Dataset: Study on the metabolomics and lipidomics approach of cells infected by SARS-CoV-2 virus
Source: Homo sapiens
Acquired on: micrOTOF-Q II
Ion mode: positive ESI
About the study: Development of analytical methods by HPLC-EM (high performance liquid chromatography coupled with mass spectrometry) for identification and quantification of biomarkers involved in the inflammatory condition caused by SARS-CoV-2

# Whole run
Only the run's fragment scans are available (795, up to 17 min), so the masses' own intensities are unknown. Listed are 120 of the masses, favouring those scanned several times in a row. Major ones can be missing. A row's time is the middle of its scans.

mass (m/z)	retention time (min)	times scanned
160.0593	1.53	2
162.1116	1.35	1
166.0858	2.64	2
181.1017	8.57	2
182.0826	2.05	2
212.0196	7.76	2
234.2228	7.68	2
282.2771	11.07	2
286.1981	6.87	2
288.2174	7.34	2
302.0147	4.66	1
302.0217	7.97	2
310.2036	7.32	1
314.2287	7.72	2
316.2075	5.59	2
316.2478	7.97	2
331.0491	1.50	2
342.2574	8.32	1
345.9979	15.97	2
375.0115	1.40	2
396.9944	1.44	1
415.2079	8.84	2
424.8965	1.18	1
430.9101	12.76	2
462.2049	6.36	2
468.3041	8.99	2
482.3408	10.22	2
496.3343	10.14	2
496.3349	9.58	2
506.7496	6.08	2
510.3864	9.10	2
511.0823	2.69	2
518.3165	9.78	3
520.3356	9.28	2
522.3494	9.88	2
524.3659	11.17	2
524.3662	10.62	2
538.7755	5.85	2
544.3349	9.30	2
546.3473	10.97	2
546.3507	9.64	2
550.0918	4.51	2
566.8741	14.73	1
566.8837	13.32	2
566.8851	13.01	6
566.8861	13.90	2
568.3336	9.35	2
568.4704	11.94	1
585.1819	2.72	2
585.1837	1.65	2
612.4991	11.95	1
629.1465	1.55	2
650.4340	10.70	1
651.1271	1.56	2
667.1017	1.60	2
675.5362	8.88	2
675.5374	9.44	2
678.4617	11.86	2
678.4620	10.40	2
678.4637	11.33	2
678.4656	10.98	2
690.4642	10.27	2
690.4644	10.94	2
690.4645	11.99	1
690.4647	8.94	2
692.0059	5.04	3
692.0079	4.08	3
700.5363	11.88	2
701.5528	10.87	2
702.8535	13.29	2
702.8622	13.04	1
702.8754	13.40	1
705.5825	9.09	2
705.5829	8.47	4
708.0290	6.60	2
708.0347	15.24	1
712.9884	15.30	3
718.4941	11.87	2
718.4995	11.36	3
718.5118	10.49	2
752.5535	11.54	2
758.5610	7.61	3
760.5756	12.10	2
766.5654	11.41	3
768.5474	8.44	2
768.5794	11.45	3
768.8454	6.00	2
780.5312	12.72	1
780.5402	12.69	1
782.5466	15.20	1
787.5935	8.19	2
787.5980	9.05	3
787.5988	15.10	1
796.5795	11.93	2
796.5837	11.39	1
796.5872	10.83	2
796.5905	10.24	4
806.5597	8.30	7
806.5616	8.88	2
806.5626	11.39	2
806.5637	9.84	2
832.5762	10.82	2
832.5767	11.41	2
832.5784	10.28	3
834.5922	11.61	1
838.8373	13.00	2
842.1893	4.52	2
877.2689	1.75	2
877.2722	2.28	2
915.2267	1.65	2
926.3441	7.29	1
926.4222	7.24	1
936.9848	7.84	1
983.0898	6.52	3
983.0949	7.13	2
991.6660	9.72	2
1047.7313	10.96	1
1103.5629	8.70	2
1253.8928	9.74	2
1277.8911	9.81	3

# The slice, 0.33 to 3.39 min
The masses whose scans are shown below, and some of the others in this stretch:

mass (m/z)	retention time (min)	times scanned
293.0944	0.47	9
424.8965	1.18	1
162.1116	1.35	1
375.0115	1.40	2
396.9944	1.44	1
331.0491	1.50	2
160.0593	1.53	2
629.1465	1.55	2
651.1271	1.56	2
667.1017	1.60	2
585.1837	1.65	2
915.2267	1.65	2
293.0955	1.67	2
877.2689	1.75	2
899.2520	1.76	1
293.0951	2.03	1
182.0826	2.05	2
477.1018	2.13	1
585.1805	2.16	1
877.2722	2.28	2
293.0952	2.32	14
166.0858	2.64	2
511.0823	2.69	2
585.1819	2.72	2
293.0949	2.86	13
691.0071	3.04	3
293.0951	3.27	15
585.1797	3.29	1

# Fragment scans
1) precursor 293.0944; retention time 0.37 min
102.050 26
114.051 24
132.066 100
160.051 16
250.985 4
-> EDTA, O=C(O)CN(CCN(CC(=O)O)CC(=O)O)CC(=O)O or a close isomer (C10H16N2O8, [M+H]+).
Peak assignments: m/z 132.066 C5H10NO3+
Candidates for C10H16N2O8 [M+H]+, with the chance of each: EDTA, O=C(O)CN(CCN(CC(=O)O)CC(=O)O)CC(=O)O 37%; O=CC(O)N(CCN(CC(=O)O)CC(=O)O)CC(=O)O 11%; CC(=O)ON(CCN(CC(=O)O)CC(=O)O)CC(=O)O 4%; O=COCN(CCN(CC(=O)O)CC(=O)O)CC(=O)O 3%; something else 45%

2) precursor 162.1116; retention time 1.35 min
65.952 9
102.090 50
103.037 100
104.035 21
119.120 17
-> Best ion formula, uncertain: C7H16NO3+. A better scan would help confirm this. Some main peaks are unassigned, so the spectrum may be mixed.

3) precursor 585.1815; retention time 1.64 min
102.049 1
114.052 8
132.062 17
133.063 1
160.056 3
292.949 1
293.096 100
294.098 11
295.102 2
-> Composition C20H33N4O16+; not identified further.
Peak assignments: m/z 293.096 C10H17N2O8+

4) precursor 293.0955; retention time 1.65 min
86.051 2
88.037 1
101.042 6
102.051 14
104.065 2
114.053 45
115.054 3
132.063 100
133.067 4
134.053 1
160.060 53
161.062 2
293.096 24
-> [M+H]+ of EDTA (C10H16N2O8); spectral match. C(=O)(O)CN(CCN(CC(=O)O)CC(=O)O)CC(=O)O.
Peak assignments: m/z 160.060 C6H10NO4+ (*CCN(CC(=O)O)CC(=O)O); m/z 293.096 C10H17N2O8+ precursor

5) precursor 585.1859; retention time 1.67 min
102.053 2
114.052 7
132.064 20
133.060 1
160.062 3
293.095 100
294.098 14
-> Composition C20H33N4O16+; not identified further.
Peak assignments: m/z 293.095 C10H17N2O8+

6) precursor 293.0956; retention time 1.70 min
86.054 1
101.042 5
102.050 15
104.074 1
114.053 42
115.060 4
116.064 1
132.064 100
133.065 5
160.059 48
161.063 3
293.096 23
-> [M+H]+ of EDTA (C10H16N2O8); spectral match. C(CN(CC(=O)O)CC(=O)O)N(CC(=O)O)CC(=O)O.
Peak assignments: m/z 114.053 C5H8NO2+; m/z 132.064 C5H10NO3+; m/z 160.059 C6H10NO4+ (*CCN(CC(=O)O)CC(=O)O); m/z 293.096 C10H17N2O8+ precursor

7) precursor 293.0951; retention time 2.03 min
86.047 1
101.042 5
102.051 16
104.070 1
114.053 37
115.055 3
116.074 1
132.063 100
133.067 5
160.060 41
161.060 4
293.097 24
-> Putatively EDTA (C10H16N2O8, [M+H]+): O=C(O)CN(CCN(CC(=O)O)CC(=O)O)CC(=O)O.
Peak assignments: m/z 104.070 C4H10NO2+; m/z 160.060 C6H10NO4+ (*CCN(CC(=O)O)CC(=O)O); m/z 293.097 C10H17N2O8+ precursor

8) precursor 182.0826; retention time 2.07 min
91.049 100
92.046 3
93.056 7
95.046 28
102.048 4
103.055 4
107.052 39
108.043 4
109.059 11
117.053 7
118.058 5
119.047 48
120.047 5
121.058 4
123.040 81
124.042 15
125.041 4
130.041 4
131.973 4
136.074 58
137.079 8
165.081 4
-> Precursor loses C2H5NO2 to 107.052.

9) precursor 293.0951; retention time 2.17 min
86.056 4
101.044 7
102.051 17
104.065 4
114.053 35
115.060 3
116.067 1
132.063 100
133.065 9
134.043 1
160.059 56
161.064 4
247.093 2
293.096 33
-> Putatively EDTA (C10H16N2O8, [M+H]+): O=C(O)CN(CCN(CC(=O)O)CC(=O)O)CC(=O)O.
Peak assignments: m/z 134.043 C4H8NO4+ (*N(CC(=O)O)CC(=O)O); m/z 160.059 C6H10NO4+ (*CCN(CC(=O)O)CC(=O)O); m/z 293.096 C10H17N2O8+ precursor

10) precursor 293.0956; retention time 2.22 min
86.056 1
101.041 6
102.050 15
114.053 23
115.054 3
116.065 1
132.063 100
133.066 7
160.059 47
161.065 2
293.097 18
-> C10H16N2O8, seen as [M+H]+. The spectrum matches EDTA, O=C(O)CN(CCN(CC(=O)O)CC(=O)O)CC(=O)O (MSI level 2).
Peak assignments: m/z 160.059 C6H10NO4+ (*CCN(CC(=O)O)CC(=O)O); m/z 293.097 C10H17N2O8+ precursor

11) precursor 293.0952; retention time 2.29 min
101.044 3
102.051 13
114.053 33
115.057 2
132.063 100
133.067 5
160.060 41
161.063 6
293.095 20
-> Neutral formula C10H16N2O8 ([M+H]+); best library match EDTA, SMILES O=C(O)CN(CCN(CC(=O)O)CC(=O)O)CC(=O)O.
Peak assignments: m/z 114.053 C5H8NO2+; m/z 160.060 C6H10NO4+ (*CCN(CC(=O)O)CC(=O)O); m/z 293.095 C10H17N2O8+ precursor

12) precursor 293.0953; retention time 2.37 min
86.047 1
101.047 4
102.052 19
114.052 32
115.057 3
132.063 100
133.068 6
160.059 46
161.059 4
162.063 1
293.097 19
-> [M+H]+, C10H16N2O8, O=C(O)CN(CCN(CC(=O)O)CC(=O)O)CC(=O)O, EDTA [level 2].
Peak assignments: m/z 160.059 C6H10NO4+ (*CCN(CC(=O)O)CC(=O)O); m/z 293.097 C10H17N2O8+ precursor

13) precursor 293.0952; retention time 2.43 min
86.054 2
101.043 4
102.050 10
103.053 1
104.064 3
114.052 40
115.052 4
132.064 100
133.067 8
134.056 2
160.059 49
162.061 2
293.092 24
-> C10H16N2O8, seen as [M+H]+; assigned to EDTA, O=C(O)CN(CCN(CC(=O)O)CC(=O)O)CC(=O)O.
Peak assignments: m/z 132.064 C5H10NO3+; m/z 160.059 C6H10NO4+ (*CCN(CC(=O)O)CC(=O)O)
Candidates for C10H16N2O8 [M+H]+, with the chance of each: EDTA, O=C(O)CN(CCN(CC(=O)O)CC(=O)O)CC(=O)O 95%; something else 5%

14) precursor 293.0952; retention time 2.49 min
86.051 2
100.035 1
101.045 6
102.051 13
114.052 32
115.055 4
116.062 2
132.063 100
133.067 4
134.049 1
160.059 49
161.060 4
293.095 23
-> Neutral formula C10H16N2O8 ([M+H]+); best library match EDTA, SMILES O=C(O)CN(CCN(CC(=O)O)CC(=O)O)CC(=O)O.
Peak assignments: m/z 160.059 C6H10NO4+ (*CCN(CC(=O)O)CC(=O)O); m/z 293.095 C10H17N2O8+ precursor

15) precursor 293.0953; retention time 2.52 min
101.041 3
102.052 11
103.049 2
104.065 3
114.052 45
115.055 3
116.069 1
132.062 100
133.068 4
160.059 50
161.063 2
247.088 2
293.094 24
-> Putatively EDTA (C10H16N2O8, [M+H]+): O=C(O)CN(CCN(CC(=O)O)CC(=O)O)CC(=O)O.
Peak assignments: m/z 116.069 C5H10NO2+; m/z 160.059 C6H10NO4+ (*CCN(CC(=O)O)CC(=O)O); m/z 293.094 C10H17N2O8+ precursor

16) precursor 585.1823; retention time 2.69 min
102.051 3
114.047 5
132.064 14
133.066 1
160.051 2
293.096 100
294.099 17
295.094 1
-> Composition C20H33N4O16+; not identified further.
Peak assignments: m/z 132.064 C5H10NO3+; m/z 293.096 C10H17N2O8+

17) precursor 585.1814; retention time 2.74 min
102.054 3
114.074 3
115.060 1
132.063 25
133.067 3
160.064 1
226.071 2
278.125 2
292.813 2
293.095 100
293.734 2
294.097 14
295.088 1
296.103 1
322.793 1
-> Composition C20H33N4O16+; not identified further. Likely class: Carboxylic acids and derivatives.
Peak assignments: m/z 293.095 C10H17N2O8+

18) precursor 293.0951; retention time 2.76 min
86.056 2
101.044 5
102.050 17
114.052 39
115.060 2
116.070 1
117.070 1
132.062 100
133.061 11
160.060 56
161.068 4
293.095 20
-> Neutral formula C10H16N2O8 ([M+H]+); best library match EDTA, SMILES O=C(O)CN(CCN(CC(=O)O)CC(=O)O)CC(=O)O.
Peak assignments: m/z 160.060 C6H10NO4+ (*CCN(CC(=O)O)CC(=O)O); m/z 293.095 C10H17N2O8+ precursor

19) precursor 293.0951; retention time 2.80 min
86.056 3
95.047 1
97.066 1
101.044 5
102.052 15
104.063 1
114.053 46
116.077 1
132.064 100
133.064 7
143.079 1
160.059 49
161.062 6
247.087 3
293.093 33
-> EDTA, C10H16N2O8, [M+H]+, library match (level 2). SMILES O=C(O)CN(CCN(CC(=O)O)CC(=O)O)CC(=O)O.
Peak assignments: m/z 133.064 C9H9O+; m/z 160.059 C6H10NO4+ (*CCN(CC(=O)O)CC(=O)O); m/z 293.093 C10H17N2O8+ precursor

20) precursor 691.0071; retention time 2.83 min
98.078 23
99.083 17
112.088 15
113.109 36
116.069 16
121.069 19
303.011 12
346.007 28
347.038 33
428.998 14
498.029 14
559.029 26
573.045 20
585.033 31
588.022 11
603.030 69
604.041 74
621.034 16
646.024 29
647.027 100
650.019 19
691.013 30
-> Fragments with one fitting formula: 116.069 C5H10NO2+.

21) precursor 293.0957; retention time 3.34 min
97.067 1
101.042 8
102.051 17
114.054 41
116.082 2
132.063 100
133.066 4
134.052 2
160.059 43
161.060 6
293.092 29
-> [M+H]+, C10H16N2O8, C(C(=O)O)N(CCN(CC(=O)O)CC(=O)O)CC(=O)O, EDTA [level 2].
Peak assignments: m/z 114.054 C5H8NO2+; m/z 160.059 C6H10NO4+ (*CCN(CC(=O)O)CC(=O)O)

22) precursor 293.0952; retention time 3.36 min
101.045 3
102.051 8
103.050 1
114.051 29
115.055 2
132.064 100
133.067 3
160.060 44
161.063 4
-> Putatively EDTA (C10H16N2O8, [M+H]+): O=C(O)CN(CCN(CC(=O)O)CC(=O)O)CC(=O)O.
Peak assignments: m/z 132.064 C5H10NO3+; m/z 160.060 C6H10NO4+ (*CCN(CC(=O)O)CC(=O)O)

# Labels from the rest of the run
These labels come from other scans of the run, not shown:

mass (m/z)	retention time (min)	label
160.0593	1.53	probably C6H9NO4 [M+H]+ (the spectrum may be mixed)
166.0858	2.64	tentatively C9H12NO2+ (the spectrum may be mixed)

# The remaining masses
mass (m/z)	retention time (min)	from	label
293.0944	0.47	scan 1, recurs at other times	EDTA or an isomer, C10H16N2O8 [M+H]+, usually a lab contaminant (perhaps background, or a peak's tail)
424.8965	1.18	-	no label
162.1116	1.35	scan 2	tentatively C7H16NO3+ (the spectrum may be mixed)
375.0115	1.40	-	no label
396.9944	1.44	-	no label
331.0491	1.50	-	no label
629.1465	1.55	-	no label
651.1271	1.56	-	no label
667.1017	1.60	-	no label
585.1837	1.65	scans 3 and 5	C20H33N4O16+
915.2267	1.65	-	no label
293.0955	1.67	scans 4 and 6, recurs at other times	putatively EDTA, C10H16N2O8 [M+H]+, usually a lab contaminant (perhaps background, or a peak's tail)
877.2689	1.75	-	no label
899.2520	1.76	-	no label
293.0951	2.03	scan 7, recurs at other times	putatively EDTA, C10H16N2O8 [M+H]+, usually a lab contaminant (perhaps background, or a peak's tail)
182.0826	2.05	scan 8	no label
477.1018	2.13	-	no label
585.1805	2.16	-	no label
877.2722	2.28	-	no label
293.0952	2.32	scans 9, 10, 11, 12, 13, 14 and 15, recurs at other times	putatively EDTA, C10H16N2O8 [M+H]+, usually a lab contaminant (perhaps background, or a peak's tail)
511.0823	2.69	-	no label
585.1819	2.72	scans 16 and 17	C20H33N4O16+
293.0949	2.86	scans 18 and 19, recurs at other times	putatively EDTA, C10H16N2O8 [M+H]+, usually a lab contaminant (perhaps background, or a peak's tail)
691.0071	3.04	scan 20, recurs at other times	no label (perhaps background, or a peak's tail)
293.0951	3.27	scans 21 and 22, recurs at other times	putatively EDTA, C10H16N2O8 [M+H]+, usually a lab contaminant (perhaps background, or a peak's tail)
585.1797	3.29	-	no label